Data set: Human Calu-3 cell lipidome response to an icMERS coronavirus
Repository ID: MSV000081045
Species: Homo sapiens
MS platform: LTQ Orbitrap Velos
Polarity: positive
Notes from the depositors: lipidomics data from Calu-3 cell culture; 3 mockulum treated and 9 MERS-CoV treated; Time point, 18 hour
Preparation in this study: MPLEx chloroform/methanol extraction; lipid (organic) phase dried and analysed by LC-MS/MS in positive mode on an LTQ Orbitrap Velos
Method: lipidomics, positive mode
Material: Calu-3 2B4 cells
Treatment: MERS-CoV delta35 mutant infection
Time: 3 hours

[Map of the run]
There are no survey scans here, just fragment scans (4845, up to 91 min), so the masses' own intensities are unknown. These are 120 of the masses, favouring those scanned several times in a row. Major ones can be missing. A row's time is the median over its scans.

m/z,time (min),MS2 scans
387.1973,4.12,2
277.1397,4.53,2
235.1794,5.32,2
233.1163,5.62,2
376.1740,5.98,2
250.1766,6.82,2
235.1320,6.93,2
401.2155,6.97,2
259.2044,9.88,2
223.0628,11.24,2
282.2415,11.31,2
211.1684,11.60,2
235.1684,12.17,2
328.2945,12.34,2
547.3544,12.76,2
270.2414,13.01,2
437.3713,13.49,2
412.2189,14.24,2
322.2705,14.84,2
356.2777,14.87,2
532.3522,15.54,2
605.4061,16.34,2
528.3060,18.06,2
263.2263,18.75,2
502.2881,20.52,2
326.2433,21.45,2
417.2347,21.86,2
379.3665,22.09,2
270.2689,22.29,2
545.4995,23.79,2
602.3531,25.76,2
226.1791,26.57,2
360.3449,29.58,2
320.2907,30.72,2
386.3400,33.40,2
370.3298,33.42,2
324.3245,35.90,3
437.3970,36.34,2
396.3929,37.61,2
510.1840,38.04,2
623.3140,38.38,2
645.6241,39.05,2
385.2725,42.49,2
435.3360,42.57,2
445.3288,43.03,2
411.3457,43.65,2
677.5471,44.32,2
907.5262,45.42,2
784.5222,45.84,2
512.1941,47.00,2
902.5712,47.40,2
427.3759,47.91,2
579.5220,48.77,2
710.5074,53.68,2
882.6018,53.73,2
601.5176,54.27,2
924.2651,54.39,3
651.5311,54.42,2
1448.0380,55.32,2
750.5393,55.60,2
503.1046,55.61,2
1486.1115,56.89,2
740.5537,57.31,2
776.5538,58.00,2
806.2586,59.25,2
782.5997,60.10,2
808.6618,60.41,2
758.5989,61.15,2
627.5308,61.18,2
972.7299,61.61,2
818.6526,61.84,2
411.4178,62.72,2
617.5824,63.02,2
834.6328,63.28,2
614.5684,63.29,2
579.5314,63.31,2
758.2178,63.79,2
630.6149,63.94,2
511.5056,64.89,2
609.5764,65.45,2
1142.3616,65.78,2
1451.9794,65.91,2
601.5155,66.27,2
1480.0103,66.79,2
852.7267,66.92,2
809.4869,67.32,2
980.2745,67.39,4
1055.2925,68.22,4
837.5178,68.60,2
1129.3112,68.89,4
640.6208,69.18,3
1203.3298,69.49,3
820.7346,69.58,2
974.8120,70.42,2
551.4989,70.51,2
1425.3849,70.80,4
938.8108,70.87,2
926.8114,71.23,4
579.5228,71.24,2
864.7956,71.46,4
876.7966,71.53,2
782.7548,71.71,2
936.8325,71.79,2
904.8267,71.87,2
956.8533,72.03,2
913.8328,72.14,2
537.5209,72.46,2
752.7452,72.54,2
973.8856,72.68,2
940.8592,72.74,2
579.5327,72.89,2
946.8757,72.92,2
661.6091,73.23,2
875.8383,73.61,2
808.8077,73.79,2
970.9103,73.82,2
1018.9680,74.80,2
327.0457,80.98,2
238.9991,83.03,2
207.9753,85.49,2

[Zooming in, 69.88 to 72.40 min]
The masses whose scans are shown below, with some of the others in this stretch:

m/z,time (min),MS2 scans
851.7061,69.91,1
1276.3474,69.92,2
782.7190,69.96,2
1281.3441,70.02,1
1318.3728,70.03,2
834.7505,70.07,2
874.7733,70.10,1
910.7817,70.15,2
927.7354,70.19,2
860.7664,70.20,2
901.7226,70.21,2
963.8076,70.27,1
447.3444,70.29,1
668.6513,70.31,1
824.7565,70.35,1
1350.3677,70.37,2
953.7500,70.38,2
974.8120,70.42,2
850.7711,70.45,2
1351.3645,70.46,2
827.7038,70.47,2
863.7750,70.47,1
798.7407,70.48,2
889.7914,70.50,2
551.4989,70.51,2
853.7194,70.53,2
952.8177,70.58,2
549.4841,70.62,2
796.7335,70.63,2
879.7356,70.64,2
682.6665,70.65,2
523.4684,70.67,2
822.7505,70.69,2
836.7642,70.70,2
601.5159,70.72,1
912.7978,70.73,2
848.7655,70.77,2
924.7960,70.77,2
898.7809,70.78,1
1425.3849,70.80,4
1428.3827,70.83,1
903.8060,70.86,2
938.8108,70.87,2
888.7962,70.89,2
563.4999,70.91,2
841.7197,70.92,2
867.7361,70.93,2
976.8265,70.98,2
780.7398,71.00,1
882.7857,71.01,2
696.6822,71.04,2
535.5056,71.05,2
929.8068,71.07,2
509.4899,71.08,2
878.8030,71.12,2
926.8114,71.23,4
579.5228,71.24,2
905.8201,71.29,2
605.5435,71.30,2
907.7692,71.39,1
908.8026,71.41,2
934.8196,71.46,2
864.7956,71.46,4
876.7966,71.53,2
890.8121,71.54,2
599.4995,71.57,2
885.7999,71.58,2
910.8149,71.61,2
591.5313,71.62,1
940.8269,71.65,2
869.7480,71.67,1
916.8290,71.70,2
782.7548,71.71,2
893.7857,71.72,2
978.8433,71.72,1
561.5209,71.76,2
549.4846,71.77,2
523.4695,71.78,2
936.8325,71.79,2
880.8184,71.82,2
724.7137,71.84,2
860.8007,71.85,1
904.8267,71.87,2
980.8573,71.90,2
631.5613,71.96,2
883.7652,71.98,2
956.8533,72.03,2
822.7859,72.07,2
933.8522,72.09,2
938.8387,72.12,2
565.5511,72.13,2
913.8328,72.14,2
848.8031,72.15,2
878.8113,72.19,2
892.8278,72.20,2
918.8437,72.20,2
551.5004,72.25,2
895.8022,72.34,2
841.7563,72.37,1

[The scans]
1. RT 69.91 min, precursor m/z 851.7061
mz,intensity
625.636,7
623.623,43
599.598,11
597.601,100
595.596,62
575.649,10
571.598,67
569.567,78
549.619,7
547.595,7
Best ion formula, uncertain: C53H96NaO6+. A better scan would help confirm this.

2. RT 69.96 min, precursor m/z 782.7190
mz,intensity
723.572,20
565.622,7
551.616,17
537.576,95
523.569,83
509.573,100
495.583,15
Best ion formula, uncertain: C48H96NO6+. A better scan would help confirm this.

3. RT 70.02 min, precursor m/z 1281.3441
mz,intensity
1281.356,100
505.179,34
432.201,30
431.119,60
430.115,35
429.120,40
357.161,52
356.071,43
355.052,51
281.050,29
Reads as siloxane background ion. A better scan would help confirm this. Estimated probability 0.93.

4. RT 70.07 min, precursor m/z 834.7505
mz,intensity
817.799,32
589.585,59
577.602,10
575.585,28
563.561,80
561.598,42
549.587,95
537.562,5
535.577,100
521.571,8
Best ion formula, uncertain: C52H100NO6+.

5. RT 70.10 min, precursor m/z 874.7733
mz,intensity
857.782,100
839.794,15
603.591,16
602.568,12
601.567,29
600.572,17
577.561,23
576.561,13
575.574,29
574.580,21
Best ion formula, uncertain: C55H102NO6+. What was isolated is the M+2 isotope of that ion.

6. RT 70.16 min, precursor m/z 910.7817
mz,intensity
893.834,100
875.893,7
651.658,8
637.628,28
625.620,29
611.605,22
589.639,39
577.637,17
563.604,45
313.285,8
Best ion formula, uncertain: C58H104NO6+.

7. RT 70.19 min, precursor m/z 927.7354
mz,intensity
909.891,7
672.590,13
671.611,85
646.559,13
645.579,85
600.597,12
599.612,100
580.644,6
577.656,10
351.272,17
Best ion formula, uncertain: C59H100NaO6+.
Annotated peaks:
  351.272 C18H39O6+

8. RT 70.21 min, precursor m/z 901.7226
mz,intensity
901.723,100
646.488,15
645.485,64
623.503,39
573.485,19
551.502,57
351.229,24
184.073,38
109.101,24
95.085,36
By mass alone: 109.101 C8H13+, 95.085 C7H11+. No formula scored well. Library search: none.

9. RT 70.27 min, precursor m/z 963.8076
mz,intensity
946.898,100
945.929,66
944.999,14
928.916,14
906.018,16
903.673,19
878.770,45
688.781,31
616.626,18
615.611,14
Best ion formula, uncertain: C61H107N2O6+. This ion alone may not settle the call.

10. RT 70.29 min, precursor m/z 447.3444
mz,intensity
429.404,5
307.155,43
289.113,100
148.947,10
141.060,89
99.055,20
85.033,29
Best ion formula, uncertain: C28H47O4+. A better scan would help confirm this. Much of the strong signal is not assigned to this ion.

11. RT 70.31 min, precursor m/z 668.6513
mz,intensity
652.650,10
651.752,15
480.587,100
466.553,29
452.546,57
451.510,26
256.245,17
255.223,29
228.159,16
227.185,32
Best ion formula, uncertain: C42H86NO4+.

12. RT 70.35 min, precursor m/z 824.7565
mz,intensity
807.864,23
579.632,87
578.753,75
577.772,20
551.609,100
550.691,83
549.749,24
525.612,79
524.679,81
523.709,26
Best ion formula, uncertain: C51H100NO6+. What was isolated is the M+2 isotope of that ion.

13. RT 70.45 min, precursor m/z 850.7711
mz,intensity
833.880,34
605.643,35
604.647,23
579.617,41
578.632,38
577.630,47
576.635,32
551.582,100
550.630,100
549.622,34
Best ion formula, uncertain: C53H102NO6+. What was isolated is the M+2 isotope of that ion.

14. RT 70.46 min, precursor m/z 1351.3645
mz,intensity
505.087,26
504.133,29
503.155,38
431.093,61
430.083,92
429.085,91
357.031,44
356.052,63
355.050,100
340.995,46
Reads as siloxane background ion. A better scan would help confirm this. Estimated probability 0.93.

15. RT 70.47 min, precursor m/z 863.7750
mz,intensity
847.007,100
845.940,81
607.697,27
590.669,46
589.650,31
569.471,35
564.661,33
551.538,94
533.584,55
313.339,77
Best ion formula, uncertain: C53H103N2O6+. This ion alone may not settle the call.

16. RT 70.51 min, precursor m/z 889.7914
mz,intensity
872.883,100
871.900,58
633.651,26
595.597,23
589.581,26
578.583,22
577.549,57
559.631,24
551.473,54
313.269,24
Best ion formula, uncertain: C55H105N2O6+. This ion alone may not settle the call.

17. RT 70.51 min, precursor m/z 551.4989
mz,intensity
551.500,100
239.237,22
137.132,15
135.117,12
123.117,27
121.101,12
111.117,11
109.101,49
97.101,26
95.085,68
Best ion formula, uncertain: C35H67O4+. A better scan would help confirm this. Estimated probability 0.65.
Annotated peaks:
  95.085 C7H11+
  97.101 C7H13+
  109.101 C8H13+
  111.117 C8H15+
  121.101 C9H13+
  123.117 C9H15+
  135.117 C10H15+
  137.132 C10H17+
  239.237 C16H31O+
  551.500 precursor

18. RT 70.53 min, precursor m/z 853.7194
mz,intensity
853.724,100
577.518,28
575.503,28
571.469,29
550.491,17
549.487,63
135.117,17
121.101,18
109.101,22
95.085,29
Best ion formula, uncertain: C53H98NaO6+. This ion alone may not settle the call. Estimated probability 0.52.
Annotated peaks:
  95.085 C7H11+
  109.101 C8H13+
  121.101 C9H13+
  135.117 C10H15+
  571.469 C35H64NaO4+
  575.503 C37H67O4+
  853.724 precursor

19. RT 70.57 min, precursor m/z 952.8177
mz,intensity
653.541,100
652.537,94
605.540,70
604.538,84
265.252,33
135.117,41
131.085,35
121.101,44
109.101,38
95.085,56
Composition C61H108NO6+; not identified further. Estimated probability 0.93. Likely class: Glycerolipids. What was isolated is the M+2 isotope of that ion.

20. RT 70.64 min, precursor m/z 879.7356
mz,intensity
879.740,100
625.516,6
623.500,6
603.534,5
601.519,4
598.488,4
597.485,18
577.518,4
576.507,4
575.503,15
C55H100NaO6+; most likely C55H100O6 as [M+Na]+. No structure assigned. Estimated probability 0.96. Likely class: Glycerolipids.
Annotated peaks:
  575.503 C37H67O4+
  601.519 C39H69O4+
  623.500 C39H68NaO4+
  879.740 precursor

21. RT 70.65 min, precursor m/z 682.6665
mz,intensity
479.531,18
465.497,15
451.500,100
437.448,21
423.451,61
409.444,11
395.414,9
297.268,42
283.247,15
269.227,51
Best ion formula, uncertain: C43H88NO4+. A better scan would help confirm this.

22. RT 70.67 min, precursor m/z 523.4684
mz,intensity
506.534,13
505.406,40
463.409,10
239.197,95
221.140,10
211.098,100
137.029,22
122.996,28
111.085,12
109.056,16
Composition C33H63O4+; not identified further. A better scan would help confirm this.

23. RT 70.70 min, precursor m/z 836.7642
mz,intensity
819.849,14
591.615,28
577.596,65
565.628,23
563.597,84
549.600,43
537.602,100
Best ion formula, uncertain: C52H102NO6+. A better scan would help confirm this.

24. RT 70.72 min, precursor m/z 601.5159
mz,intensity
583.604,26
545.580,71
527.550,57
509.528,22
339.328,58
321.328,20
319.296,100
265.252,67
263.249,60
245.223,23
Best ion formula, uncertain: C39H69O4+. Much of the strong signal is not assigned to this ion.

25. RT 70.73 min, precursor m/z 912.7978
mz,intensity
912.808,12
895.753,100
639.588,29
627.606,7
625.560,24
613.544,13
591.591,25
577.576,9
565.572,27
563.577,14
Best ion formula, uncertain: C58H106NO6+.

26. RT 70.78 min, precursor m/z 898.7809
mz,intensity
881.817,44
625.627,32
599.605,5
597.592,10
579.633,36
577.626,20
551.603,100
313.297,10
Best ion formula, uncertain: C57H104NO6+. A better scan would help confirm this.

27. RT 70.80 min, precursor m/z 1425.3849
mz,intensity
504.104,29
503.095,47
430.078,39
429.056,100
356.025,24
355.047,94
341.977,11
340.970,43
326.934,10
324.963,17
Reads as siloxane background ion. A better scan would help confirm this. Estimated probability 0.93.

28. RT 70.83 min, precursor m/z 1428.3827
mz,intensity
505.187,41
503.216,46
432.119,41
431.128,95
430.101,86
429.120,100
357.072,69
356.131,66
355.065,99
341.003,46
Reads as siloxane background ion. A better scan would help confirm this. Estimated probability 0.93.

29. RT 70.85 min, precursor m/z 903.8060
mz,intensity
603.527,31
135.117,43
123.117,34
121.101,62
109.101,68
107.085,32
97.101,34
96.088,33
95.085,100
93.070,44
Composition C56H107N2O6+; not identified further. This ion alone may not settle the call. Estimated probability 0.93.
Annotated peaks:
  93.070 C7H9+
  95.085 C7H11+
  97.101 C7H13+
  107.085 C8H11+
  109.101 C8H13+
  121.101 C9H13+
  123.117 C9H15+
  135.117 C10H15+
  603.527 C34H71N2O6+

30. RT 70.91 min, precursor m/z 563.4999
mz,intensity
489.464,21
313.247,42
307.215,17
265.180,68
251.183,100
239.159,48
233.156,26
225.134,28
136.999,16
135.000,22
Composition C36H67O4+; not identified further. A better scan would help confirm this.

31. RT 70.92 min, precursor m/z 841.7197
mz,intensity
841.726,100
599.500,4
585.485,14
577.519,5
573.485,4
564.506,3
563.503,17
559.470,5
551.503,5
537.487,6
C52H98NaO6+; most likely C52H98O6 as [M+Na]+. No structure assigned. Estimated probability 0.94. Likely class: Glycerolipids.
Annotated peaks:
  537.487 C34H65O4+
  551.503 C35H67O4+
  563.503 C36H67O4+
  585.485 C36H66NaO4+
  599.500 C37H68NaO4+
  841.726 precursor

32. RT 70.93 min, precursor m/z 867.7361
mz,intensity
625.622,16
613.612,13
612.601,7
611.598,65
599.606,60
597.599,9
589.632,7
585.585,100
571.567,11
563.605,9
Composition C54H100NaO6+; not identified further. A better scan would help confirm this.

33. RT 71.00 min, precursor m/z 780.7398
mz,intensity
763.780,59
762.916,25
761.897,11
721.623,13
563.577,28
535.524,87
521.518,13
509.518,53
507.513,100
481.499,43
Composition C49H98NO5+; not identified further. Estimated probability 0.97.
Annotated peaks:
  481.499 C32H65O2+
  507.513 C34H67O2+
  563.577 C38H75O2+

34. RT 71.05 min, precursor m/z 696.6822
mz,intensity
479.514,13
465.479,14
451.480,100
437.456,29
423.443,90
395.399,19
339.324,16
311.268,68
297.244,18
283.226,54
Best ion formula, uncertain: C44H90NO4+. A better scan would help confirm this.

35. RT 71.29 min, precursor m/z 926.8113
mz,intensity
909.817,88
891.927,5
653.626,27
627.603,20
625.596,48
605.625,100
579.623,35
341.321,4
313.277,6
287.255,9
Best ion formula, uncertain: C59H108NO6+.

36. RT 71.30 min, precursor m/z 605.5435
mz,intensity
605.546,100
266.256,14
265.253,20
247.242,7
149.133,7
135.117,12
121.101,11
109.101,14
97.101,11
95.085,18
By mass alone: 149.133 C11H17+, 135.117 C10H15+, 121.101 C9H13+, 109.101 C8H13+, 97.101 C7H13+, 95.085 C7H11+. No formula scored well. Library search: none.

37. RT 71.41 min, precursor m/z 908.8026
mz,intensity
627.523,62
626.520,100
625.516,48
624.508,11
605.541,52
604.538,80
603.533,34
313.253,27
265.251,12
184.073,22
Best ion formula, uncertain: C59H106NO5+. This ion alone may not settle the call.

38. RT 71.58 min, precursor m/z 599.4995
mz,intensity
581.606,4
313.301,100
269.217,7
Composition C37H68NaO4+; not identified further. This ion alone may not settle the call. Much of the strong signal is not assigned to this ion.

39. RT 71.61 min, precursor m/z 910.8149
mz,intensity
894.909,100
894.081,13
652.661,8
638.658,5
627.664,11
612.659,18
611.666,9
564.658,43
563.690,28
Best ion formula, uncertain: C59H108NO5+. This ion alone may not settle the call. Much of the strong signal is not assigned to this ion.

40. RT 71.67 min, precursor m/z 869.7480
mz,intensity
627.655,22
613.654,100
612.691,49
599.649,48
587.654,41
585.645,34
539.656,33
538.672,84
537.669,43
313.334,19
Best ion formula, uncertain: C54H102NaO6+. A better scan would help confirm this.

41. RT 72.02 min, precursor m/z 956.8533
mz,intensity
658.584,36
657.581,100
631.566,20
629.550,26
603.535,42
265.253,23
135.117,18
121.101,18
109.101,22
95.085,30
C61H114NO6+; most likely C61H110O6 as [M+NH4]+. No structure assigned. Estimated probability 1.00. Likely class: Glycerolipids.
Annotated peaks:
  95.085 C7H11+
  109.101 C8H13+
  121.101 C9H13+
  135.117 C10H15+
  265.253 C18H33O+
  603.535 C39H71O4+
  629.550 C41H73O4+
  631.566 C41H75O4+
  657.581 C43H77O4+

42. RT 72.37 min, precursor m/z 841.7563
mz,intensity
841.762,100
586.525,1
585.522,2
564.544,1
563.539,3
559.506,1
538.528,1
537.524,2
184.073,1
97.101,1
C53H102NaO5+; most likely C53H102O5 as [M+Na]+. No structure assigned. Estimated probability 0.85. Likely class: Glycerolipids.
Annotated peaks:
  97.101 C7H13+
  537.524 C35H69O3+
  563.539 C37H71O3+
  585.522 C37H70NaO3+
  841.762 precursor

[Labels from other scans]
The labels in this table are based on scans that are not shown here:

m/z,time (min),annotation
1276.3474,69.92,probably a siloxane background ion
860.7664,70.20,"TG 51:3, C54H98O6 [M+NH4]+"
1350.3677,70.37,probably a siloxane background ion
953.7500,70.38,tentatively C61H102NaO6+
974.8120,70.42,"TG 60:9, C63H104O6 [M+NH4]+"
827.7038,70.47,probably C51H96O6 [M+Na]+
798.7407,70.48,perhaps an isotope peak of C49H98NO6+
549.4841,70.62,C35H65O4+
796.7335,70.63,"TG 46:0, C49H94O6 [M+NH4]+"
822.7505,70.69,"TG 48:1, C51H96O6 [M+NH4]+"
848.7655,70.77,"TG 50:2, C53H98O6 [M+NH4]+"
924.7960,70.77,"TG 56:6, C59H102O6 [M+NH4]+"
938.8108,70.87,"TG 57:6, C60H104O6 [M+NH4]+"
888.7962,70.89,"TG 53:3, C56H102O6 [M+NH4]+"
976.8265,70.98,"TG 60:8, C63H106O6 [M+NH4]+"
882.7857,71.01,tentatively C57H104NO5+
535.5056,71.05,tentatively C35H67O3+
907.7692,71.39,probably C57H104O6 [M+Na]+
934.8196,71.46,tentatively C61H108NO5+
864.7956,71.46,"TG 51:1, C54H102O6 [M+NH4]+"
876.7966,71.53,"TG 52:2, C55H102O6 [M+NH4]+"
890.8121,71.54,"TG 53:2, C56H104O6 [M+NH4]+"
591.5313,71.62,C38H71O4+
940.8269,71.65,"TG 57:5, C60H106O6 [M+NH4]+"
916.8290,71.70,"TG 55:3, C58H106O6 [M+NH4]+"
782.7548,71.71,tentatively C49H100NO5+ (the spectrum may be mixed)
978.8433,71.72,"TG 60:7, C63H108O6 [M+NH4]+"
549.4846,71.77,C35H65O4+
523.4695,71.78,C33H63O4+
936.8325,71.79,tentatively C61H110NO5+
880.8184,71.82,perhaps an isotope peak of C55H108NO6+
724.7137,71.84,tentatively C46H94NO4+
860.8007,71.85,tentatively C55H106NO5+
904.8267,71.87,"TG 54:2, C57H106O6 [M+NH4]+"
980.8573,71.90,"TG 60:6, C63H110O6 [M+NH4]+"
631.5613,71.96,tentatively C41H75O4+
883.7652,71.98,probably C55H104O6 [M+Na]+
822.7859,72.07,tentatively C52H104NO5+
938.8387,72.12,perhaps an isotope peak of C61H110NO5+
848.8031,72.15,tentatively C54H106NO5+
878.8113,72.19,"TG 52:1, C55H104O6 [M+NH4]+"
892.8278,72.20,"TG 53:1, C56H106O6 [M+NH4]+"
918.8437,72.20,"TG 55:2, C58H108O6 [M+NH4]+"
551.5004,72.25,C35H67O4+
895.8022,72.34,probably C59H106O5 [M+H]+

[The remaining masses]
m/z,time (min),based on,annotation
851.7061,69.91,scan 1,tentatively C53H96NaO6+
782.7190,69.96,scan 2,tentatively C48H96NO6+
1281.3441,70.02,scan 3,probably a siloxane background ion
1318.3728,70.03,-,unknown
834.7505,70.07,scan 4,tentatively C52H100NO6+
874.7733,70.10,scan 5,perhaps an isotope peak of C55H102NO6+
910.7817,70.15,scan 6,tentatively C58H104NO6+
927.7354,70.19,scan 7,tentatively C59H100NaO6+
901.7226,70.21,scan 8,unknown
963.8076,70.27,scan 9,tentatively C61H107N2O6+
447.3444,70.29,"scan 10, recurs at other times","tentatively C28H47O4+ (the spectrum may be mixed) (perhaps background, or a peak's tail)"
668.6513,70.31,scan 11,tentatively C42H86NO4+
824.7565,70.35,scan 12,perhaps an isotope peak of C51H100NO6+
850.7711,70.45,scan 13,perhaps an isotope peak of C53H102NO6+
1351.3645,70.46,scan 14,probably a siloxane background ion
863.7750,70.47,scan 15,tentatively C53H103N2O6+
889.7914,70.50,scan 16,tentatively C55H105N2O6+
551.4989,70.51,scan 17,tentatively C35H67O4+
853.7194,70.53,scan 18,tentatively C53H98NaO6+
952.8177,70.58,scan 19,perhaps an isotope peak of C61H108NO6+
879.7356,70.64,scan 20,probably C55H100O6 [M+Na]+
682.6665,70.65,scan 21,tentatively C43H88NO4+
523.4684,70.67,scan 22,probably C33H63O4+
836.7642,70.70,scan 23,tentatively C52H102NO6+
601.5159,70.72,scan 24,tentatively C39H69O4+ (the spectrum may be mixed)
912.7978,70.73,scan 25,tentatively C58H106NO6+
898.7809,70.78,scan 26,tentatively C57H104NO6+
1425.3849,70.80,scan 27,probably a siloxane background ion
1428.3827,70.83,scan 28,probably a siloxane background ion
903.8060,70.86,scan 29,probably C56H107N2O6+
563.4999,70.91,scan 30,probably C36H67O4+
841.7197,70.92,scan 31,probably C52H98O6 [M+Na]+
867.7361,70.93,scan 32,probably C54H100NaO6+
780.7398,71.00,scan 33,C49H98NO5+
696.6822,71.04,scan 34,tentatively C44H90NO4+
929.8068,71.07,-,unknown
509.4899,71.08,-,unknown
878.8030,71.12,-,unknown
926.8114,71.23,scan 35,tentatively C59H108NO6+
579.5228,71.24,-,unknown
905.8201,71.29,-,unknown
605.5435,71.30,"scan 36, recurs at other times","unknown (perhaps background, or a peak's tail)"
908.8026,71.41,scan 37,tentatively C59H106NO5+
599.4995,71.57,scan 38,probably C37H68NaO4+ (the spectrum may be mixed)
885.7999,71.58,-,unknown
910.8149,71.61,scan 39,tentatively C59H108NO5+ (the spectrum may be mixed)
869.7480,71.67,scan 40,tentatively C54H102NaO6+
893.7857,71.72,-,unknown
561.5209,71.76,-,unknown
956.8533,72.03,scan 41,probably C61H110O6 [M+NH4]+
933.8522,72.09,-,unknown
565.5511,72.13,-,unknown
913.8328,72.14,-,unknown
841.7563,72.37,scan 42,probably C53H102O5 [M+Na]+